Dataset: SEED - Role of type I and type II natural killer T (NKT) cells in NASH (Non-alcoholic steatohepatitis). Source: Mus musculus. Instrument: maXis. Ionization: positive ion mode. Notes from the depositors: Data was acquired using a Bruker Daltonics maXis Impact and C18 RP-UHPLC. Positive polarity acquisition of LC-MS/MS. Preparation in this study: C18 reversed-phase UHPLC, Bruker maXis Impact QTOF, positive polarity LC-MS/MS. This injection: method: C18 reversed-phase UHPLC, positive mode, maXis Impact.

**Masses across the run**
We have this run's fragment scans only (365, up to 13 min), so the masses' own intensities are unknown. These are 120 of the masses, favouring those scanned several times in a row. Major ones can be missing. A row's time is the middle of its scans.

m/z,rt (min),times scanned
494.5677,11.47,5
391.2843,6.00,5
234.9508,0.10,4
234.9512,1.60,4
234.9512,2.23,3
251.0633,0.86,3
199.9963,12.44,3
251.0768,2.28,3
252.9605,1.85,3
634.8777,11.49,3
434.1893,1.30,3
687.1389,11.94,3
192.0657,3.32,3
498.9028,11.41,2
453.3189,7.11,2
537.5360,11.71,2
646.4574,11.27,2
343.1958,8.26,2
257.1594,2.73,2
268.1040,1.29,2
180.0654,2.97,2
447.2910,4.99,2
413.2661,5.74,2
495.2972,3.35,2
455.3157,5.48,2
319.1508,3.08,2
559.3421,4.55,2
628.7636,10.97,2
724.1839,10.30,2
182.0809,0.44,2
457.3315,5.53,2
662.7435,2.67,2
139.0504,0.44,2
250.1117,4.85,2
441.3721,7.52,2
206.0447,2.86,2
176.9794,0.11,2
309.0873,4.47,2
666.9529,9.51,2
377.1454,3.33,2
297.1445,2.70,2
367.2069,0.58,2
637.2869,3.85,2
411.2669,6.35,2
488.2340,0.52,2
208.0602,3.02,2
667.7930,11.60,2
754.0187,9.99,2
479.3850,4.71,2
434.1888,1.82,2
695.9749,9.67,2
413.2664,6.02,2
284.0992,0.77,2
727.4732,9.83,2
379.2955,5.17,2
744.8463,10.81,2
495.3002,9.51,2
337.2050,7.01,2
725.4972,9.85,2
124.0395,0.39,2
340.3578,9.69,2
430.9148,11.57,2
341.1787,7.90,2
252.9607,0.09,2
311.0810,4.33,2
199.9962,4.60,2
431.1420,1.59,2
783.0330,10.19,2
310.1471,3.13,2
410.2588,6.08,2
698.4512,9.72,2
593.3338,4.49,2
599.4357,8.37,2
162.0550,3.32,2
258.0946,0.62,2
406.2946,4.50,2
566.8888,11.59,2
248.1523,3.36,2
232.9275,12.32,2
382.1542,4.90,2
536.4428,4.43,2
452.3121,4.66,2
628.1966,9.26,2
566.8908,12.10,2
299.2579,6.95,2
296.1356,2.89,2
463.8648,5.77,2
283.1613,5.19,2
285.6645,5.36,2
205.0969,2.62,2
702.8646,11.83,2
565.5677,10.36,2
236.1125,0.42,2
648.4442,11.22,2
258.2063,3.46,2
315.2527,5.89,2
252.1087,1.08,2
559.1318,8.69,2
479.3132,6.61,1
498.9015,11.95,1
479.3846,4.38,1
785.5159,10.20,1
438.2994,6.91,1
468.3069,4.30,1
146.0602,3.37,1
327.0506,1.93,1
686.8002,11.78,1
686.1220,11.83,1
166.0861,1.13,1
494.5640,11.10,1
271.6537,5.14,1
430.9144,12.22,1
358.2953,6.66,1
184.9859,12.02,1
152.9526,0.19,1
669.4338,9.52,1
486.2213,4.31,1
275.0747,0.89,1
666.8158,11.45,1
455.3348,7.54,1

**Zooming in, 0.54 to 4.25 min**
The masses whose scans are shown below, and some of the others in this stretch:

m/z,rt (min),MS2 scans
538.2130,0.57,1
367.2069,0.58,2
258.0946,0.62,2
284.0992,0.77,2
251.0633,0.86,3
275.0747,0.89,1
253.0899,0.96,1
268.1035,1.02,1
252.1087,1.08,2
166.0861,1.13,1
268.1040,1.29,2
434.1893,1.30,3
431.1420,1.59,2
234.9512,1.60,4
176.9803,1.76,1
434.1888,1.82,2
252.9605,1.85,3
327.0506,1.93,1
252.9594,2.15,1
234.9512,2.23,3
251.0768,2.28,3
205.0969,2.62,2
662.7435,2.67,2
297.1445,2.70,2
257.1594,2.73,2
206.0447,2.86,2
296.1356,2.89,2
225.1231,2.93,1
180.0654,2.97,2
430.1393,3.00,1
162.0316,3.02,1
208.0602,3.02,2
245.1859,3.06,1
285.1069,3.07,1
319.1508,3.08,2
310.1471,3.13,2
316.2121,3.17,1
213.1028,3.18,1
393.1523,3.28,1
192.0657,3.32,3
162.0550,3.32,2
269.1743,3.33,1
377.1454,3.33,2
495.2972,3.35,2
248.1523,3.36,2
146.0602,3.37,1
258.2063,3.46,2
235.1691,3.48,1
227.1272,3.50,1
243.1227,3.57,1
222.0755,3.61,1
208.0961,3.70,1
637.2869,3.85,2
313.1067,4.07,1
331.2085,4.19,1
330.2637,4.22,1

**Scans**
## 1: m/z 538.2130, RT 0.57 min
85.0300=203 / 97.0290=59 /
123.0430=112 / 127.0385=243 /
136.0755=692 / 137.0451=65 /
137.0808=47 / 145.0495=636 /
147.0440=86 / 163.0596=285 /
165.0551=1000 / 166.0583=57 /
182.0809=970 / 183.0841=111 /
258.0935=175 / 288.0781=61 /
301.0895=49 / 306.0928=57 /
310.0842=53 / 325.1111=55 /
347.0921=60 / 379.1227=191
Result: Best ion formula, uncertain: C22H36NO14+.
Peaks:
- 379.1227 = C15H23O11+
- 182.0809 = C9H12NO3+
- 165.0551 = C9H9O3+
- 163.0596 = C6H11O5+
- 147.0440 = C9H7O2+
- 145.0495 = C6H9O4+
- 137.0451 = C4H9O5+
- 127.0385 = C6H7O3+
- 97.0290 = C5H5O2+

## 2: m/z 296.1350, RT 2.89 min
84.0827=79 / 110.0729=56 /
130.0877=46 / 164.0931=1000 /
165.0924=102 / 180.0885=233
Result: Tentatively N6,N6-Dimethyladenosine, CN(C)c1ncnc2c1ncn2C1OC(CO)C(O)C1O or a related isomer (C12H17N5O4, [M+H]+). Likely class: Purine nucleosides.
Peaks:
- 180.0885 = C7H10N5O+
- 164.0931 = C7H10N5+

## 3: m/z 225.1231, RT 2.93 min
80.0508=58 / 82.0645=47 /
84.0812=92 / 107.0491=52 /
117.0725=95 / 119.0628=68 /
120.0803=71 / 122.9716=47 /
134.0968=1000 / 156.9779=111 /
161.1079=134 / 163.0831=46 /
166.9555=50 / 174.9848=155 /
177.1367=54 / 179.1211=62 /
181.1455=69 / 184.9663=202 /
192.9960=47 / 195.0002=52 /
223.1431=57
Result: The ion is C11H17N2O3+. Likely class: Carboxylic acids and derivatives.
Peaks:
- 161.1079 = C10H13N2+ (loss of CH2O2 + H2O)
- 134.0968 = C9H12N+ (loss of C2H5NO3)
- 120.0803 = C8H10N+
- 107.0491 = C7H7O+
- 84.0812 = C5H10N+
- 82.0645 = C5H8N+

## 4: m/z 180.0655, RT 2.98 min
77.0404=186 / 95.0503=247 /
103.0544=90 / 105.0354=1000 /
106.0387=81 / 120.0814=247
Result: Likely Hippuric acid, O=C(O)CNC(=O)c1ccccc1 (C9H9NO3, [M+H]+). Much of the strong signal is not assigned to this ion.

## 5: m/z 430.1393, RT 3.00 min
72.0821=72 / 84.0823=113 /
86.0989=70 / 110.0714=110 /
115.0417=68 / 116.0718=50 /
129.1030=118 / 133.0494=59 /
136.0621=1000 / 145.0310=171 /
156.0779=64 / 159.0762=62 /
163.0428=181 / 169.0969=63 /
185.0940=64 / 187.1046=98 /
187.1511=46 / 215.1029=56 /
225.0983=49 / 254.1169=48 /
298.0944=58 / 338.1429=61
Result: Low-mass fragments fit 159.0762 C6H11N2O3+, 136.0621 C5H6N5+, 129.1030 C6H13N2O+, 110.0714 C5H8N3+. No formula scored well. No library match.

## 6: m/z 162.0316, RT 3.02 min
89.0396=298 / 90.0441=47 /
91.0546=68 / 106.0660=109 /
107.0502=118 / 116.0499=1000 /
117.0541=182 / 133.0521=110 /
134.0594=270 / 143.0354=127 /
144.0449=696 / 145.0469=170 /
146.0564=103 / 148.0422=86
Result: No formula scored well. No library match.

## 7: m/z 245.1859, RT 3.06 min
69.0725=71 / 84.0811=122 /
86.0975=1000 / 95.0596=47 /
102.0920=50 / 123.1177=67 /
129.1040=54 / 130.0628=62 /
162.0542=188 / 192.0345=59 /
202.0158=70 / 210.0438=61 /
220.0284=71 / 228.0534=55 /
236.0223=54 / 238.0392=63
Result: Ion C12H25N2O3+, likely [M+H]+ of C12H24N2O3; structure open. Likely class: Carboxylic acids and derivatives.
Peaks:
- 123.1177 = C9H15+
- 102.0920 = C5H12NO+
- 95.0596 = C5H7N2+
- 86.0975 = C5H12N+
- 84.0811 = C5H10N+
Structure candidates for C12H24N2O3 [M+H]+, most likely first:
- Isoleucylisoleucine, CCC(C)C(N)C(=O)NC(C(=O)O)C(C)CC: 0.11
- H-Leu-Ile-OH, CCC(C)C(NC(=O)C(N)CC(C)C)C(=O)O: 0.04
- none of these: 0.85

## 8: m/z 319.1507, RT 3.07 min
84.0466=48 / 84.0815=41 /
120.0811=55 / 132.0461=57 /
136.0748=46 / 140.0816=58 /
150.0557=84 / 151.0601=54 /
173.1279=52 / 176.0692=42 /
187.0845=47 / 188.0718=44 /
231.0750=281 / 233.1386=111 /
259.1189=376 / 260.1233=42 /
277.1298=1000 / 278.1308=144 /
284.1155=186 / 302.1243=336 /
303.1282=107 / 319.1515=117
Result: Best ion formula, uncertain: C14H19N6O3+. This scan alone may not settle the call.
Peaks:
- 319.1515 = precursor
- 302.1243 = C14H16N5O3+ (loss of NH3)
- 284.1155 = C14H14N5O2+ (loss of H2O + NH3)
- 277.1298 = C13H17N4O3+ (loss of CH2N2)
- 259.1189 = C13H15N4O2+ (loss of CH4N2O)
- 231.0750 = C10H9N5O2+•
- 188.0718 = C11H10NO2+
- 150.0557 = C8H8NO2+
- 140.0816 = C6H10N3O+
- 120.0811 = C8H10N+
- 84.0815 = C5H10N+

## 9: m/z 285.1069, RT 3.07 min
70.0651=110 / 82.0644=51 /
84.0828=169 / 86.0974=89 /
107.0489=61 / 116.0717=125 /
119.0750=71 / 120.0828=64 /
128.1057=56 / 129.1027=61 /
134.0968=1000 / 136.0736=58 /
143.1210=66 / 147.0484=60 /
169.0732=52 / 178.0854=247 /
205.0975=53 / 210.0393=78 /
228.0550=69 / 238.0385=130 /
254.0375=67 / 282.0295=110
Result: Low-mass fragments fit 134.0968 C9H12N+, 129.1027 C6H13N2O+, 70.0651 C4H8N+. No formula scored well. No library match.

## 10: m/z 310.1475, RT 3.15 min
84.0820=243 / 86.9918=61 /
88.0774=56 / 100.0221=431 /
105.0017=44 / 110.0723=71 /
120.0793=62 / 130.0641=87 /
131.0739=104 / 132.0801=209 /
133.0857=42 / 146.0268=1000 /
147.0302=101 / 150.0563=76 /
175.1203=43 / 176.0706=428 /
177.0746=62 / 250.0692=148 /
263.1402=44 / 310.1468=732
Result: Ranked ion formulas (unconfirmed): C16H24NO3S+, score 0.24. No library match.

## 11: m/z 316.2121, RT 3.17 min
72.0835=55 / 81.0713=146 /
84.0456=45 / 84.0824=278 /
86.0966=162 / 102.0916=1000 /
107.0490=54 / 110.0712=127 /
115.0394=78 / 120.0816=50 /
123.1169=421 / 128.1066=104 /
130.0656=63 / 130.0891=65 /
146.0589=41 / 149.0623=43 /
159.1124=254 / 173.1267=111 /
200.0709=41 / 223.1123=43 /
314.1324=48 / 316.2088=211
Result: Ion C16H30NO5+, likely [M+H]+ of C16H29NO5; structure open. This scan alone may not settle the call.
Peaks:
- 316.2088 = precursor
- 130.0656 = C9H8N+
- 128.1066 = C7H14NO+
- 123.1169 = C9H15+
- 120.0816 = C8H10N+
- 115.0394 = C5H7O3+
- 107.0490 = C7H7O+
- 102.0916 = C5H12NO+
- 86.0966 = C5H12N+
Structure candidates for C16H29NO5 [M+H]+, most likely first:
- COC(=O)CCC(=O)OCCN1C(C)(C)CC(O)CC1(C)C: 0.09
- CC1(C)CC(OC(=O)CCCC(=O)O)CC(C)(C)N1CCO (in silico): 0.03
- none of these: 0.88

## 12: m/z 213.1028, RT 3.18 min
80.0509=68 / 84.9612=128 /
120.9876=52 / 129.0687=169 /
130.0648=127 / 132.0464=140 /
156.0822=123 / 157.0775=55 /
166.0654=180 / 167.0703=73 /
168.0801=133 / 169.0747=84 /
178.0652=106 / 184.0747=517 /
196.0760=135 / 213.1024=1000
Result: Neutral losses: NH3 to 196.0760, H2O + NH3 to 178.0652. Low-mass fragments fit 130.0648 C9H8N+. No formula scored well. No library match.

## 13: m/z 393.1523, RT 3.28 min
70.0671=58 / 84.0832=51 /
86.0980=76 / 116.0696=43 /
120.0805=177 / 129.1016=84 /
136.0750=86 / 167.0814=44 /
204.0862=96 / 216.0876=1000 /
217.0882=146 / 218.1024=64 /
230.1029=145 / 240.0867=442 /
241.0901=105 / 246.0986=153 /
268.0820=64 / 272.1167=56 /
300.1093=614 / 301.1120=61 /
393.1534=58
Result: Tentatively COC(=O)NC(C(=O)OC)C(O)Cc1c(C)nc2n(C)c3nc[nH]c3c(=O)n12 (C16H20N6O6, [M+H]+).
Peaks:
- 393.1534 = precursor
- 300.1093 = C14H14N5O3+ (loss of C2H7NO3)
- 268.0820 = C12H14NO6+
- 240.0867 = C11H14NO5+
- 230.1029 = C10H16NO5+
- 218.1024 = C9H16NO5+
- 204.0862 = C8H14NO5+
- 167.0814 = C8H11N2O2+
- 129.1016 = C6H13N2O+
- 120.0805 = C8H10N+
Structure candidates for C16H20N6O6 [M+H]+, most likely first:
- COC(=O)NC(C(=O)OC)C(O)Cc1c(C)nc2n(C)c3nc[nH]c3c(=O)n12: 0.53
- none of these: 0.47

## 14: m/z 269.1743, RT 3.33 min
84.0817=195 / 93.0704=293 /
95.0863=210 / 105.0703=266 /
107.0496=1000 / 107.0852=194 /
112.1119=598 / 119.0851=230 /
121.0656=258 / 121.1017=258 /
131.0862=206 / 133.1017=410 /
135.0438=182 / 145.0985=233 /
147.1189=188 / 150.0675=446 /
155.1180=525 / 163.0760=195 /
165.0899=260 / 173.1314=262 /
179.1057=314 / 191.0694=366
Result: Low-mass fragments fit 133.1017 C10H13+, 121.1017 C9H13+, 121.0656 C8H9O+, 119.0851 C9H11+, 112.1119 C7H14N+, 107.0852 C8H11+, 107.0496 C7H7O+, 105.0703 C8H9+, 95.0863 C7H11+, 93.0704 C7H9+. No formula scored well. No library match.

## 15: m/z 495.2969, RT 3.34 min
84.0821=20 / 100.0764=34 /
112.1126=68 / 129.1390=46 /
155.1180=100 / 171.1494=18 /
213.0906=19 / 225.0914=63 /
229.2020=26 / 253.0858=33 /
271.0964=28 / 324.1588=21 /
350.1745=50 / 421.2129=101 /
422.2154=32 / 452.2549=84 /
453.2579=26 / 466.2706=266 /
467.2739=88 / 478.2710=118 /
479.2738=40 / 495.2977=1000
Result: Ion C28H39N4O4+, likely [M+H]+ of C28H38N4O4; structure open. Likely class: Macrolactams.
Peaks:
- 495.2977 = precursor
- 478.2710 = C28H36N3O4+ (loss of NH3)
- 466.2706 = C27H36N3O4+ (loss of CH3N)
- 452.2549 = C26H34N3O4+ (loss of C2H5N)
- 421.2129 = C25H29N2O4+ (loss of C3H10N2)
- 271.0964 = C16H15O4+
- 253.0858 = C16H13O3+
- 229.2020 = C11H25N4O+
- 225.0914 = C15H13O2+
- 213.0906 = C14H13O2+
- 171.1494 = C9H19N2O+
- 155.1180 = C8H15N2O+
- 129.1390 = C7H17N2+
- 112.1126 = C7H14N+
- 100.0764 = C5H10NO+
Structure candidates for C28H38N4O4 [M+H]+, most likely first:
- O=C1CC2NCCCNCCCCN(CCCN1)C(=O)CCc1ccc(O)c(c1)Oc1ccc2cc1 (in silico): 0.17
- none of these: 0.83

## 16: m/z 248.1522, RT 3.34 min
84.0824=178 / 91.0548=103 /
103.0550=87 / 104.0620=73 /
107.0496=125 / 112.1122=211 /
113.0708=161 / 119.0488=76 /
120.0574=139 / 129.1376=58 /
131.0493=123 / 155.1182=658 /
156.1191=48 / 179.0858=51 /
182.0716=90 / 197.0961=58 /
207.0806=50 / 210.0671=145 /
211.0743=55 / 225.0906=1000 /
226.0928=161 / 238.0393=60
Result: Low-mass fragments fit 155.1182 C8H15N2O+, 113.0708 C5H9N2O+, 112.1122 C7H14N+. No formula scored well. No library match.

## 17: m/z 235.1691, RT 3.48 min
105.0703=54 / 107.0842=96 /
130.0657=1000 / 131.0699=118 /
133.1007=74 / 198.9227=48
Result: Best ion formula, uncertain: C15H23O2+. The call may need more than this one scan. Much of the strong signal is not assigned to this ion.

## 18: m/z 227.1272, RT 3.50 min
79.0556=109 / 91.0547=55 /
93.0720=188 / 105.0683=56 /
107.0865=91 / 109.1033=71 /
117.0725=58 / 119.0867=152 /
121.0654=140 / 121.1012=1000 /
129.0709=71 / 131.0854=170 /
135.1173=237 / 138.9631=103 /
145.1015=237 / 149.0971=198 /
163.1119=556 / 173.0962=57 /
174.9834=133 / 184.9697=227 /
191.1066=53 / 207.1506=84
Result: Ion C12H19O4+, likely [M+H]+ of C12H18O4; structure open.
Peaks:
- 191.1066 = C12H15O2+ (loss of 2 H2O)
- 173.0962 = C12H13O+ (loss of 3 H2O)
- 163.1119 = C11H15O+ (loss of CH2O2 + H2O)
- 149.0971 = C10H13O+ (loss of C2H6O3)
- 145.1015 = C11H13+
- 135.1173 = C10H15+ (loss of C2H4O4)
- 131.0854 = C10H11+
- 129.0709 = C10H9+
- 121.1012 = C9H13+
- 121.0654 = C8H9O+
- 119.0867 = C9H11+
- 107.0865 = C8H11+
- 91.0547 = C7H7+
Structure candidates for C12H18O4 [M+H]+, most likely first:
- 12-hydroxyjasmonic acid, O=C(O)CC1CCC(=O)C1CC=CCCO: 0.16
- 5-[4-(5-oxooxolan-2-yl)butyl]oxolan-2-one, O=C1CCC(CCCCC2CCC(=O)O2)O1: 0.10
- 3-(2-oxo-1-oxaspiro[4.5]decan-4-yl)propanoic acid, O=C(O)CCC1CC(=O)OC12CCCCC2: 0.03
- none of these: 0.71

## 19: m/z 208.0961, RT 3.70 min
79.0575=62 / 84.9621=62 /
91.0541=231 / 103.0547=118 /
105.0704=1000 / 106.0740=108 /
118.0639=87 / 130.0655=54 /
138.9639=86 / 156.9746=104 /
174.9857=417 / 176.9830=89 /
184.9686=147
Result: The ion is C11H14NO3+.
Peaks:
- 130.0655 = C9H8N+ (loss of C2H6O3)
- 105.0704 = C8H9+
- 103.0547 = C8H7+
- 91.0541 = C7H7+

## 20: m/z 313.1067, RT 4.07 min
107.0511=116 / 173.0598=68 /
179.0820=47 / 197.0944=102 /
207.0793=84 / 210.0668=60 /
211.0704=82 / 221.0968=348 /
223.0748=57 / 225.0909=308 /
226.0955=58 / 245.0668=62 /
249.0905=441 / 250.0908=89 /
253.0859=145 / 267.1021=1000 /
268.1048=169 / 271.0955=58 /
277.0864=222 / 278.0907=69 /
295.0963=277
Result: Ion C18H17O5+, likely [M+H]+ of C18H16O5; structure open.
Peaks:
- 295.0963 = C18H15O4+ (loss of H2O)
- 277.0864 = C18H13O3+ (loss of 2 H2O)
- 267.1021 = C17H15O3+ (loss of CH2O2)
- 253.0859 = C16H13O3+ (loss of C2H4O2)
- 249.0905 = C17H13O2+ (loss of CH2O2 + H2O)
- 225.0909 = C15H13O2+ (loss of C3H4O3)
- 223.0748 = C15H11O2+ (loss of C3H6O3)
- 221.0968 = C16H13O+ (loss of C2H4O4)
- 173.0598 = C11H9O2+

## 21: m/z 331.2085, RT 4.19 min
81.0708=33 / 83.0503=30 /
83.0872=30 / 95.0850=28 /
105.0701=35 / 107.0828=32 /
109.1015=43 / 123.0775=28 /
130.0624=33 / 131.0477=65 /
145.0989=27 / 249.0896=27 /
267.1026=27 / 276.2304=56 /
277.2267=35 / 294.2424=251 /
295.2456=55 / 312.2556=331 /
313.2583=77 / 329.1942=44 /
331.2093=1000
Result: Best ion formula, uncertain: C13H27N6O4+. The call may need more than this one scan.

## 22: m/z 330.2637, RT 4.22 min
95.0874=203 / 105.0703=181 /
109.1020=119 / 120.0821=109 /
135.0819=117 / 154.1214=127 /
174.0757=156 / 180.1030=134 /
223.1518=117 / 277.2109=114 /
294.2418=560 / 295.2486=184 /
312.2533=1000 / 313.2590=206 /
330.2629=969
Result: The ion is C18H36NO4+.

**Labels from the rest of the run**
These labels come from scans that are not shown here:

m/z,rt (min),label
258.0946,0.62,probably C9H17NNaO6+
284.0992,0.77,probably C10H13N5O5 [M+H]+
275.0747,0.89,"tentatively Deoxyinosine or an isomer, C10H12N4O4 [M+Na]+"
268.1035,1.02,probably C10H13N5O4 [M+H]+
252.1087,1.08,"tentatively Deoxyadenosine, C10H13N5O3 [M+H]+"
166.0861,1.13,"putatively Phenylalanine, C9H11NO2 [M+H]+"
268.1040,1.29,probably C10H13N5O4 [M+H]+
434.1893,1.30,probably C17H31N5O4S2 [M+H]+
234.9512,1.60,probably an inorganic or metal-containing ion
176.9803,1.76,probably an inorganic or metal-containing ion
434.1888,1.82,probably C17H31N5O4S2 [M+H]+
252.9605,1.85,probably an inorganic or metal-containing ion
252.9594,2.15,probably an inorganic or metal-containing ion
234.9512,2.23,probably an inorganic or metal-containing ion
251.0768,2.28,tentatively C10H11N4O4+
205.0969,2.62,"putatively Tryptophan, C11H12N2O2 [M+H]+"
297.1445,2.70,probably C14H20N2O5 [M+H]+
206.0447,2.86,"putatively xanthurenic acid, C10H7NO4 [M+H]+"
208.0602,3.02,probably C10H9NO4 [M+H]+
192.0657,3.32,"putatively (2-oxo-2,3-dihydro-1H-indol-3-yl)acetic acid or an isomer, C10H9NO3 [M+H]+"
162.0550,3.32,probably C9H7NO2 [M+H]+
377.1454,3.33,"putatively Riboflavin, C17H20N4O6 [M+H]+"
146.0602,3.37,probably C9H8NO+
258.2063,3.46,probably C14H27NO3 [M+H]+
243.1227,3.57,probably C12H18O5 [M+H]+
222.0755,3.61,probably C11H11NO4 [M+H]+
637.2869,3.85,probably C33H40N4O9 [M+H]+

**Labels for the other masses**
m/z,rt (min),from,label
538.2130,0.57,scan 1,tentatively C22H36NO14+
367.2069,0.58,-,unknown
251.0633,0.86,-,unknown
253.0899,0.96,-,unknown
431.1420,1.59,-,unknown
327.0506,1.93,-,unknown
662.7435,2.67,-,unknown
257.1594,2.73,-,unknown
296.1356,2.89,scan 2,"tentatively N6,N6-Dimethyladenosine or an isomer, C12H17N5O4 [M+H]+"
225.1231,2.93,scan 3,C11H17N2O3+
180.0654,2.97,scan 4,"likely Hippuric acid, C9H9NO3 [M+H]+ (the spectrum may be mixed)"
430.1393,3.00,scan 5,unknown
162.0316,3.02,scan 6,unknown
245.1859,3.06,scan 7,probably C12H24N2O3 [M+H]+
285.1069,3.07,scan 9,unknown
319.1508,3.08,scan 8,tentatively C14H19N6O3+
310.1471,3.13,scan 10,unknown
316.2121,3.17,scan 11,probably C16H29NO5 [M+H]+
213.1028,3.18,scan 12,unknown
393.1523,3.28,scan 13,"tentatively COC(=O)NC(C(=O)OC)C(O)Cc1c(C)nc2n(C)c3nc[nH]c3c(=O)n12, C16H20N6O6 [M+H]+"
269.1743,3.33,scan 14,unknown
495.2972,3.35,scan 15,probably C28H38N4O4 [M+H]+
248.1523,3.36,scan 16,unknown
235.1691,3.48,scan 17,tentatively C15H23O2+ (the spectrum may be mixed)
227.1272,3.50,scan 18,probably C12H18O4 [M+H]+
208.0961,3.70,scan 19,C11H14NO3+
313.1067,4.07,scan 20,probably C18H16O5 [M+H]+
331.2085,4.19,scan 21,tentatively C13H27N6O4+
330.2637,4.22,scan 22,probably C18H36NO4+